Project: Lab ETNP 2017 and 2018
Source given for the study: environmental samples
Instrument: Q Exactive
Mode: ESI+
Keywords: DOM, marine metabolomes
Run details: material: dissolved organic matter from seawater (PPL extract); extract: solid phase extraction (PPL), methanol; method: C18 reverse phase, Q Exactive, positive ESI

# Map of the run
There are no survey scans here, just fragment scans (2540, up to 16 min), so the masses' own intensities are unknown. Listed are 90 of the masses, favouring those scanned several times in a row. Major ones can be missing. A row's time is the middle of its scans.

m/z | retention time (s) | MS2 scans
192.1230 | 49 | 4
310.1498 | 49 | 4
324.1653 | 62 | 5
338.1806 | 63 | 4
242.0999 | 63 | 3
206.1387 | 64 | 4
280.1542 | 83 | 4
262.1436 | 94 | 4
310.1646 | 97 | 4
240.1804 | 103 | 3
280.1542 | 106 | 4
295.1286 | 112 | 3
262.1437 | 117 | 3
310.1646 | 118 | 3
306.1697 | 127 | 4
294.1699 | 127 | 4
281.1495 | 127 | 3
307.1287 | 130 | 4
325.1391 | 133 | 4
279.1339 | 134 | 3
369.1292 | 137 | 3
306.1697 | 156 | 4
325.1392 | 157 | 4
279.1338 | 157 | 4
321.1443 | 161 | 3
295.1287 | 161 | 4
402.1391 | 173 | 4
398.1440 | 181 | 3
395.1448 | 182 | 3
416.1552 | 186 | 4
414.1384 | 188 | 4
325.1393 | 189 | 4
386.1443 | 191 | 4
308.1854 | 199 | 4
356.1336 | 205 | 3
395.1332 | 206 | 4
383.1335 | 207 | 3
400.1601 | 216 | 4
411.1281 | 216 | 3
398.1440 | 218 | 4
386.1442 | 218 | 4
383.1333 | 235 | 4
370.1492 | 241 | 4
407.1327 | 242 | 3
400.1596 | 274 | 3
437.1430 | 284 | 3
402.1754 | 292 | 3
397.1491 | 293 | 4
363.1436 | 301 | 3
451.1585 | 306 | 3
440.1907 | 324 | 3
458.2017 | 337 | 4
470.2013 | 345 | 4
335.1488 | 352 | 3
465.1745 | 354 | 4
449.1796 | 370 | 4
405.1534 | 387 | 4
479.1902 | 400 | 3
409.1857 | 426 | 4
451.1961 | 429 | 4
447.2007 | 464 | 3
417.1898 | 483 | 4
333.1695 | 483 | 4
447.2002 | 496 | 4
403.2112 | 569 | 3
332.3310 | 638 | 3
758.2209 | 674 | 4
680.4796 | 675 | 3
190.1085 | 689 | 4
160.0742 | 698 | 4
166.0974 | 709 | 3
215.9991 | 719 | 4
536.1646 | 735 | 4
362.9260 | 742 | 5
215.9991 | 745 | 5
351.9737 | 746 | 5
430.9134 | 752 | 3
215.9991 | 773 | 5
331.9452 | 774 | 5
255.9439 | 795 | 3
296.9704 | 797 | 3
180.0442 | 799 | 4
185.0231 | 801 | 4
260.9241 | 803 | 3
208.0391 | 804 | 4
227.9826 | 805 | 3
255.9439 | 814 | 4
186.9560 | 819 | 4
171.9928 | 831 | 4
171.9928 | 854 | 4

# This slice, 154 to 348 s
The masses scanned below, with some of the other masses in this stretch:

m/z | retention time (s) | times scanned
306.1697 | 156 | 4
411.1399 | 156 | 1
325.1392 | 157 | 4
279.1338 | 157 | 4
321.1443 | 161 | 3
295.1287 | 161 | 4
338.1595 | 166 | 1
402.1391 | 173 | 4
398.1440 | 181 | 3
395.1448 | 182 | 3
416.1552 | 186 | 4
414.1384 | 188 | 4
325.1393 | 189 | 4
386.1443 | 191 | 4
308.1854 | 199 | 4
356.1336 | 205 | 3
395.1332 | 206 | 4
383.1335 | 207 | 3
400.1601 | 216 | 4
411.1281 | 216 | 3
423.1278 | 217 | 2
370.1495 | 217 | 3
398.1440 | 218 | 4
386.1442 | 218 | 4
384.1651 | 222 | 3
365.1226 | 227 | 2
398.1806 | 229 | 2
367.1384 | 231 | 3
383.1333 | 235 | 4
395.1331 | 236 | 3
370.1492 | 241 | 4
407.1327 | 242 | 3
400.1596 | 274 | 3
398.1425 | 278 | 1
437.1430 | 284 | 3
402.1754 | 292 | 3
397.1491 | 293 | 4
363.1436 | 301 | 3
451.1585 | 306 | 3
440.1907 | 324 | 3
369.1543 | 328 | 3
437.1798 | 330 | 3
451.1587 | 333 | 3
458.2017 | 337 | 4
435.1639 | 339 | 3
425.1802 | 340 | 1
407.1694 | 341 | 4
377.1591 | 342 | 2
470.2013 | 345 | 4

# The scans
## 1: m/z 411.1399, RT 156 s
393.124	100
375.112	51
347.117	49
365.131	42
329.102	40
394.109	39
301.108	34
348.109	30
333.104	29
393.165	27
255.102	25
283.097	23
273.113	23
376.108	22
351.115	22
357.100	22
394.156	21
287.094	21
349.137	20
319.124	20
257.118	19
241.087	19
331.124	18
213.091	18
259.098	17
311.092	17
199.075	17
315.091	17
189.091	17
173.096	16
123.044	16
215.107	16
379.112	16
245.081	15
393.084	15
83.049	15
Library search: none. Formula: undetermined. Small ions: 123.044 C7H7O2+, 83.049 C5H7O+.

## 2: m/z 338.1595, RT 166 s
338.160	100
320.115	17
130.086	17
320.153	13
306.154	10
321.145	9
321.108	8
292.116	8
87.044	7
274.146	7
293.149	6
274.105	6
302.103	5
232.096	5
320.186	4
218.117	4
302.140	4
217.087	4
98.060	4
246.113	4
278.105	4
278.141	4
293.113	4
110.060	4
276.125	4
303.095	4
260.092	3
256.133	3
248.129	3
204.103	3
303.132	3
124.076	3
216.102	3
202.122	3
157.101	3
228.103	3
Best ion formula, uncertain: C17H24NO6+.

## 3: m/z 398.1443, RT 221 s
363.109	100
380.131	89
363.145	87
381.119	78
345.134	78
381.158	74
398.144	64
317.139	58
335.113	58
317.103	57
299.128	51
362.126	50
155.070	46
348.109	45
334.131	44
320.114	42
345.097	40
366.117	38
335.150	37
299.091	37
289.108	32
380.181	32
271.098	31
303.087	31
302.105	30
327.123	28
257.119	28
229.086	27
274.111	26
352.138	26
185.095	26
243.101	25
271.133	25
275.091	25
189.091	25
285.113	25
Best ion formula, uncertain: C18H24NO9+.

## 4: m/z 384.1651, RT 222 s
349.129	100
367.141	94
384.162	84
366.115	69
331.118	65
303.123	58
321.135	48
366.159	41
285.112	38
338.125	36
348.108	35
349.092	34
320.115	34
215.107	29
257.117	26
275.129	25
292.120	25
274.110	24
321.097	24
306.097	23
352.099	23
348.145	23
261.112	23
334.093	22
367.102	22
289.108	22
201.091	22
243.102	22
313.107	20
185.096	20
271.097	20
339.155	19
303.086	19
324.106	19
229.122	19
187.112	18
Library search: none. Formula: undetermined. Losses from the precursor: H2O + NH3 to 349.129, 2 H2O to 348.145.

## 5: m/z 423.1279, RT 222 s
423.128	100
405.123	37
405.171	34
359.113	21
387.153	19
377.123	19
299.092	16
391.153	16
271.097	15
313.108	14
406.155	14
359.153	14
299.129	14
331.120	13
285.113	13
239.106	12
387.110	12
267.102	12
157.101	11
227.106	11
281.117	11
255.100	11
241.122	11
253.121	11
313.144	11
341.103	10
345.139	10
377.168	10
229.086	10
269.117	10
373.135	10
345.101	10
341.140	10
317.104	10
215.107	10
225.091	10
Best ion formula, uncertain: C20H23O10+. A better scan would help confirm this.
Peaks:
  157.101: C12H13+
  215.107: C14H15O2+
  225.091: C15H13O2+ (C5H10O8 lost)
  227.106: C15H15O2+ (C5H8O8 lost)
  229.086: C14H13O3+ (C6H10O7 lost)
  239.106: C16H15O2+ (C4H8O8 lost)
  241.122: C16H17O2+ (C4H6O8 lost)
  253.121: C17H17O2+ (C3H6O8 lost)
  267.102: C17H15O3+ (C3H8O7 lost)
  269.117: C17H17O3+ (C3H6O7 lost)
  271.097: C16H15O4+ (C4H8O6 lost)
  281.117: C18H17O3+ (C2H6O7 lost)
  299.092: C17H15O5+ (C3H8O5 lost)
  313.108: C18H17O5+ (C2H6O5 lost)
  359.113: C19H19O7+ (CH2O2 + H2O lost)
  377.123: C19H21O8+ (CH2O2 lost)
  423.128: C20H23O10+ precursor

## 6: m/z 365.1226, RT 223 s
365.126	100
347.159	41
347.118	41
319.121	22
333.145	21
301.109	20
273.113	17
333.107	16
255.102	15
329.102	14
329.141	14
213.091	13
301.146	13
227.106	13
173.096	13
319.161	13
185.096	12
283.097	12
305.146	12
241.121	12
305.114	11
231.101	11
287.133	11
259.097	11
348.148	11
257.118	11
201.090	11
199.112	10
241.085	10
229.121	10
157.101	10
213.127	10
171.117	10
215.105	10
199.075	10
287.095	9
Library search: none. Formula: undetermined. Losses from the precursor: 2 H2O to 329.102. Small ions: 171.117 C13H15+, 157.101 C12H13+.

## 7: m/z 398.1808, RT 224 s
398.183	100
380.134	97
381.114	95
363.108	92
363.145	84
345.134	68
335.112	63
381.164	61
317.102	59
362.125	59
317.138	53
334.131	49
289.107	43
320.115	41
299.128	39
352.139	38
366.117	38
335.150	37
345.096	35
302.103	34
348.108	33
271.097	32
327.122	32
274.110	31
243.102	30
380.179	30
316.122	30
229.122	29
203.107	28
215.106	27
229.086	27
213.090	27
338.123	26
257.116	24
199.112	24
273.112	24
Best ion formula, uncertain: C19H28NO8+. Another ion of the same compound would help confirm this.
Peaks:
  199.112: C14H15O+ (C5H13NO7 lost)
  203.107: C13H15O2+ (C6H13NO6 lost)
  215.106: C14H15O2+ (C5H13NO6 lost)
  229.122: C15H17O2+ (C4H11NO6 lost)
  257.116: C16H17O3+
  271.097: C16H15O4+
  273.112: C16H17O4+
  289.107: C16H17O5+
  299.128: C18H19O4+
  302.103: C16H16NO5+
  317.102: C17H17O6+
  317.138: C18H21O5+
  327.122: C19H19O5+
  335.112: C17H19O7+
  338.123: C16H20NO7+ (C3H8O lost)
  345.134: C19H21O6+ (2 H2O + NH3 lost)
  352.139: C17H22NO7+ (C2H6O lost)
  363.145: C19H23O7+ (H2O + NH3 lost)
  398.183: C19H28NO8+ precursor

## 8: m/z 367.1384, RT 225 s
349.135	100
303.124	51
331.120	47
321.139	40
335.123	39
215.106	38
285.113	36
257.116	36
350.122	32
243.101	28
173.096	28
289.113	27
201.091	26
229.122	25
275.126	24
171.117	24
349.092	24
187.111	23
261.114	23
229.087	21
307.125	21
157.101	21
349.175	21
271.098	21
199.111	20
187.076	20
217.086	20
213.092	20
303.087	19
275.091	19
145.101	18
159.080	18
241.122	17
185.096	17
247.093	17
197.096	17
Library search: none. Formula: undetermined. Losses from the precursor: CH2O2 + H2O to 303.124, C6H12O6 to 187.076. Small ions: 171.117 C13H15+, 157.101 C12H13+, 145.101 C11H13+.

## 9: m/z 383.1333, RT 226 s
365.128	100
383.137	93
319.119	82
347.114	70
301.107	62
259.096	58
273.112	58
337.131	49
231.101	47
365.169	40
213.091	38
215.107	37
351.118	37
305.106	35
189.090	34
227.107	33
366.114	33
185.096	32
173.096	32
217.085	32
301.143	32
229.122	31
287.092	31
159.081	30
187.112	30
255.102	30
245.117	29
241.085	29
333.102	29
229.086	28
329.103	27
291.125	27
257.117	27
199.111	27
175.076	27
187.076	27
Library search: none. Formula: undetermined. Losses from the precursor: 3 H2O to 329.103, CH2O2 + H2O to 319.119.

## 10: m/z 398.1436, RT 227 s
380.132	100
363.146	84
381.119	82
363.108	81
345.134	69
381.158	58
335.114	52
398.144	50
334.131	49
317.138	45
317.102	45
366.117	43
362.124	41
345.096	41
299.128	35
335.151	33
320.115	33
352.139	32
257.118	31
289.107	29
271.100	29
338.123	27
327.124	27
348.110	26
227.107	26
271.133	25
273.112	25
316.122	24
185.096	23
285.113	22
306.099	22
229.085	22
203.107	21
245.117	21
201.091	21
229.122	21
Composition C18H24NO9+; not identified further.

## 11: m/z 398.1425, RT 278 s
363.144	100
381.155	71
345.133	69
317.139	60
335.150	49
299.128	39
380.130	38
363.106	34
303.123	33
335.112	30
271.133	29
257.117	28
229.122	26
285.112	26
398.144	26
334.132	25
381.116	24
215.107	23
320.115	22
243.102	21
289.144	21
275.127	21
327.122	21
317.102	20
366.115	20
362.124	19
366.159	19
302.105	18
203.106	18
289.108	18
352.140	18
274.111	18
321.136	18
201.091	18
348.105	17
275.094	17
Composition C18H24NO9+; not identified further.

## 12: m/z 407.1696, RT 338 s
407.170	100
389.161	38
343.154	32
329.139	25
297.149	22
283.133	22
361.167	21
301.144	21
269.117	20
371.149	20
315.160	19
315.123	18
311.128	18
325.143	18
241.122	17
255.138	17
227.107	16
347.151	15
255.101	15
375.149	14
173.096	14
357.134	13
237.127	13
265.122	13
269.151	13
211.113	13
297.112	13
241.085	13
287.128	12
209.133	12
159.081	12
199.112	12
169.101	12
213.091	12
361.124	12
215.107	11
Ion C21H27O8+, likely [M+H]+ of C21H26O8; structure open.
Peaks:
  159.081: C11H11O+
  169.101: C13H13+
  173.096: C12H13O+
  199.112: C14H15O+
  209.133: C16H17+ (C5H10O8 lost)
  213.091: C14H13O2+ (C7H14O6 lost)
  215.107: C14H15O2+ (C7H12O6 lost)
  227.107: C15H15O2+ (C6H12O6 lost)
  237.127: C17H17O+ (C4H10O7 lost)
  241.085: C15H13O3+ (C6H14O5 lost)
  241.122: C16H17O2+ (C5H10O6 lost)
  255.101: C16H15O3+ (C5H12O5 lost)
  255.138: C17H19O2+ (C4H8O6 lost)
  265.122: C18H17O2+
  269.117: C17H17O3+ (C4H10O5 lost)
  283.133: C18H19O3+ (C3H8O5 lost)
  287.128: C17H19O4+ (C4H8O4 lost)
  297.112: C18H17O4+
  297.149: C19H21O3+ (C2H6O5 lost)
  301.144: C18H21O4+ (C3H6O4 lost)
  311.128: C19H19O4+
  315.123: C18H19O5+ (C3H8O3 lost)
  315.160: C19H23O4+ (C2H4O4 lost)
  325.143: C20H21O4+
  329.139: C19H21O5+ (C2H6O3 lost)
  343.154: C20H23O5+ (CH2O2 + H2O lost)
  357.134: C20H21O6+
  371.149: C21H23O6+ (2 H2O lost)
  407.170: C21H27O8+ precursor

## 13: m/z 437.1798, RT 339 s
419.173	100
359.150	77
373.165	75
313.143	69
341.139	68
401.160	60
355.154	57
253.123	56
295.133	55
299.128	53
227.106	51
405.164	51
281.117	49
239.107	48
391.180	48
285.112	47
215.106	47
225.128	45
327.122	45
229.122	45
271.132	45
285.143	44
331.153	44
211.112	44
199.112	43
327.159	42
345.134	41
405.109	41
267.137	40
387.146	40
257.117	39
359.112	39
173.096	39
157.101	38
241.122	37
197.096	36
Ion C22H29O9+, likely [M+H]+ of C22H28O9; structure open.
Peaks:
  157.101: C12H13+
  173.096: C12H13O+
  197.096: C14H13O+
  199.112: C14H15O+
  211.112: C15H15O+
  215.106: C14H15O2+
  225.128: C16H17O+
  227.106: C15H15O2+
  229.122: C15H17O2+
  239.107: C16H15O2+ (C6H14O7 lost)
  241.122: C16H17O2+ (C6H12O7 lost)
  253.123: C17H17O2+ (C5H12O7 lost)
  257.117: C16H17O3+ (C6H12O6 lost)
  267.137: C18H19O2+ (C4H10O7 lost)
  271.132: C17H19O3+ (C5H10O6 lost)
  285.112: C17H17O4+ (C5H12O5 lost)
  295.133: C19H19O3+
  299.128: C18H19O4+ (C4H10O5 lost)
  313.143: C19H21O4+ (C3H8O5 lost)
  327.122: C19H19O5+
  327.159: C20H23O4+ (C2H6O5 lost)
  331.153: C19H23O5+ (C3H6O4 lost)
  341.139: C20H21O5+
  345.134: C19H21O6+ (C3H8O3 lost)
  355.154: C21H23O5+
  359.112: C19H19O7+
  359.150: C20H23O6+ (C2H6O3 lost)
  373.165: C21H25O6+ (CH2O2 + H2O lost)
  401.160: C22H25O7+ (2 H2O lost)

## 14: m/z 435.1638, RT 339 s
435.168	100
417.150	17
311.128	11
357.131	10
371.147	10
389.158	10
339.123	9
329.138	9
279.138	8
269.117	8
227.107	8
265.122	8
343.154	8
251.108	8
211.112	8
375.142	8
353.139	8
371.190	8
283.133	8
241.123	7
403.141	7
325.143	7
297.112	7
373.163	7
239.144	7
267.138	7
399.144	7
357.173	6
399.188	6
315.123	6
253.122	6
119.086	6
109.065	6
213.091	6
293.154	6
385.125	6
Likely metal adduct ion.

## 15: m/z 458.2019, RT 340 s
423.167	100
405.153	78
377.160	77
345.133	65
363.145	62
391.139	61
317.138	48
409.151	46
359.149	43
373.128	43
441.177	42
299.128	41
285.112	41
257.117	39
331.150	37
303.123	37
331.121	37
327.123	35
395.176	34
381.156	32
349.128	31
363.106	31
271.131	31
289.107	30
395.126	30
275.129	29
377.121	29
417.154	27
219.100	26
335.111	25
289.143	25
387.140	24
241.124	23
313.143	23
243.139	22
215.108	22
Ion C21H32NO10+, likely [M+NH4]+ of C21H28O10; structure open.
Peaks:
  215.108: C14H15O2+
  243.139: C16H19O2+
  275.129: C16H19O4+ (C5H13NO6 lost)
  289.143: C17H21O4+ (C4H11NO6 lost)
  299.128: C18H19O4+
  313.143: C19H21O4+
  317.138: C18H21O5+
  327.123: C19H19O5+
  345.133: C19H21O6+
  349.128: C18H21O7+
  359.149: C20H23O6+
  363.145: C19H23O7+
  373.128: C20H21O7+
  377.160: C20H25O7+
  391.139: C20H23O8+
  405.153: C21H25O8+ (2 H2O + NH3 lost)

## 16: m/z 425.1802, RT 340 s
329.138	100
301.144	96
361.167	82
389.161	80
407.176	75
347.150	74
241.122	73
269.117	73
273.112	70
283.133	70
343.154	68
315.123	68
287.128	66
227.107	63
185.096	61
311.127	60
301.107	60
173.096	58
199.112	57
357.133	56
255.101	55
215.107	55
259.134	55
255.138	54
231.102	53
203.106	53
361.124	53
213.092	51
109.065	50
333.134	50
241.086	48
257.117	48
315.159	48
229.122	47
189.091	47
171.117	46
Composition C21H29O9+; not identified further.
Peaks:
  109.065: C7H9O+
  171.117: C13H15+
  173.096: C12H13O+
  185.096: C13H13O+
  189.091: C12H13O2+
  199.112: C14H15O+
  203.106: C13H15O2+
  213.092: C14H13O2+
  215.107: C14H15O2+
  227.107: C15H15O2+ (C6H14O7 lost)
  229.122: C15H17O2+ (C6H12O7 lost)
  231.102: C14H15O3+ (C7H14O6 lost)
  241.122: C16H17O2+ (C5H12O7 lost)
  255.138: C17H19O2+ (C4H10O7 lost)
  257.117: C16H17O3+ (C5H12O6 lost)
  259.134: C16H19O3+ (C5H10O6 lost)
  273.112: C16H17O4+ (C5H12O5 lost)
  283.133: C18H19O3+
  287.128: C17H19O4+ (C4H10O5 lost)
  301.144: C18H21O4+ (C3H8O5 lost)
  311.127: C19H19O4+
  315.123: C18H19O5+
  315.159: C19H23O4+ (C2H6O5 lost)
  329.138: C19H21O5+
  333.134: C18H21O6+ (C3H8O3 lost)
  343.154: C20H23O5+
  347.150: C19H23O6+ (C2H6O3 lost)
  357.133: C20H21O6+

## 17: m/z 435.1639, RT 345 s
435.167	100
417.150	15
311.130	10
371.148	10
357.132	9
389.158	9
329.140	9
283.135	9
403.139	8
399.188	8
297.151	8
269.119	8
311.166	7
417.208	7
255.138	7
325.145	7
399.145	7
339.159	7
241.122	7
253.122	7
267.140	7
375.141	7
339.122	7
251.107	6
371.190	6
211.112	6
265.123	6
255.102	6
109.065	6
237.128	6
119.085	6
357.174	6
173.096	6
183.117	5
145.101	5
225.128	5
Likely metal adduct ion.

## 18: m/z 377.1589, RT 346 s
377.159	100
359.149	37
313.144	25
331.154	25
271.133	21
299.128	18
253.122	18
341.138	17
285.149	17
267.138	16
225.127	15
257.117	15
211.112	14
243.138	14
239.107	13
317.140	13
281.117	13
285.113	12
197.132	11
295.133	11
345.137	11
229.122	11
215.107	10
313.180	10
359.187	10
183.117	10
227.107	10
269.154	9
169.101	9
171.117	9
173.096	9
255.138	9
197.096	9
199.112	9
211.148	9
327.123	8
Composition C20H25O7+; not identified further.
Peaks:
  169.101: C13H13+
  171.117: C13H15+
  173.096: C12H13O+
  183.117: C14H15+ (C6H10O7 lost)
  197.096: C14H13O+ (C6H12O6 lost)
  197.132: C15H17+ (C5H8O7 lost)
  199.112: C14H15O+ (C6H10O6 lost)
  211.112: C15H15O+ (C5H10O6 lost)
  211.148: C16H19+ (C4H6O7 lost)
  215.107: C14H15O2+ (C6H10O5 lost)
  225.127: C16H17O+ (C4H8O6 lost)
  227.107: C15H15O2+ (C5H10O5 lost)
  229.122: C15H17O2+ (C5H8O5 lost)
  239.107: C16H15O2+ (C4H10O5 lost)
  243.138: C16H19O2+ (C4H6O5 lost)
  253.122: C17H17O2+ (C3H8O5 lost)
  255.138: C17H19O2+ (C3H6O5 lost)
  257.117: C16H17O3+ (C4H8O4 lost)
  267.138: C18H19O2+ (C2H6O5 lost)
  269.154: C18H21O2+ (C2H4O5 lost)
  271.133: C17H19O3+ (C3H6O4 lost)
  281.117: C18H17O3+
  285.113: C17H17O4+ (C3H8O3 lost)
  285.149: C18H21O3+ (C2H4O4 lost)
  295.133: C19H19O3+
  299.128: C18H19O4+ (C2H6O3 lost)
  313.144: C19H21O4+ (CH2O2 + H2O lost)
  327.123: C19H19O5+
  331.154: C19H23O5+ (CH2O2 lost)
  341.138: C20H21O5+ (2 H2O lost)
  359.149: C20H23O6+ (H2O lost)
  377.159: C20H25O7+ precursor

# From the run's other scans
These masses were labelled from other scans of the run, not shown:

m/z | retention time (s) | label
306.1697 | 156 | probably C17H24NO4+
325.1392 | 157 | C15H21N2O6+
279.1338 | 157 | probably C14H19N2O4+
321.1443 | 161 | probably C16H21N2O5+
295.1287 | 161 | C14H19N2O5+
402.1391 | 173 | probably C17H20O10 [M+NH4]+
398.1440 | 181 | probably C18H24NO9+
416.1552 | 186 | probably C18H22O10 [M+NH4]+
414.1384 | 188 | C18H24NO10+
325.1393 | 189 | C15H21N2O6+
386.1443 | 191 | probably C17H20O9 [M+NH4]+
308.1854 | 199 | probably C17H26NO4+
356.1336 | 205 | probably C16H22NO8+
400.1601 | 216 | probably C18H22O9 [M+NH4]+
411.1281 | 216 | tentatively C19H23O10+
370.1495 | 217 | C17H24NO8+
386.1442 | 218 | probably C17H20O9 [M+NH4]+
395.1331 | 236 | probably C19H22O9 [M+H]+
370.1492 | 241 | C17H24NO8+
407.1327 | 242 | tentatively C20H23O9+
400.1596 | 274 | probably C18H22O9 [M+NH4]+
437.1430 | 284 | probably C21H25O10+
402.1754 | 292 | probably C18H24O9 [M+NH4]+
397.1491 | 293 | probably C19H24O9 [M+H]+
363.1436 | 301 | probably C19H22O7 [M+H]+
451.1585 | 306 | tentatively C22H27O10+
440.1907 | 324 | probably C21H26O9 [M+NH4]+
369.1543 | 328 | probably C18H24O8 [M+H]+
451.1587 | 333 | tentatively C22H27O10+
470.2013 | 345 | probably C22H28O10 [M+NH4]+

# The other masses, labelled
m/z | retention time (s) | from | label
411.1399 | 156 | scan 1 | no label
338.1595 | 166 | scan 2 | tentatively C17H24NO6+
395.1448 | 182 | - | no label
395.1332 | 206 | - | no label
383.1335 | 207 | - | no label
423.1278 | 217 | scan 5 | tentatively C20H23O10+
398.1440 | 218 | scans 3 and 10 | tentatively C18H24NO9+
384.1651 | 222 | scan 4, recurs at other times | no label (perhaps background, or a peak's tail)
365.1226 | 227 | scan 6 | no label
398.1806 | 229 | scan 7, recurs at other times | tentatively C19H28NO8+ (perhaps background, or a peak's tail)
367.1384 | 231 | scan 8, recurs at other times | no label (perhaps background, or a peak's tail)
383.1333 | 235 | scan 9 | no label
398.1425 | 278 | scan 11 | probably C18H24NO9+
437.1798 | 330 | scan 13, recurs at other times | probably C22H28O9 [M+H]+ (perhaps background, or a peak's tail)
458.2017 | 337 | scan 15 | probably C21H28O10 [M+NH4]+
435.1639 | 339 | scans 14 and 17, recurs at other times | probably a metal adduct ion (perhaps background, or a peak's tail)
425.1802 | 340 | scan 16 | C21H29O9+
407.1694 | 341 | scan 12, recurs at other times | probably C21H26O8 [M+H]+ (perhaps background, or a peak's tail)
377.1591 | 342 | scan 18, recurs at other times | C20H25O7+ (perhaps background, or a peak's tail)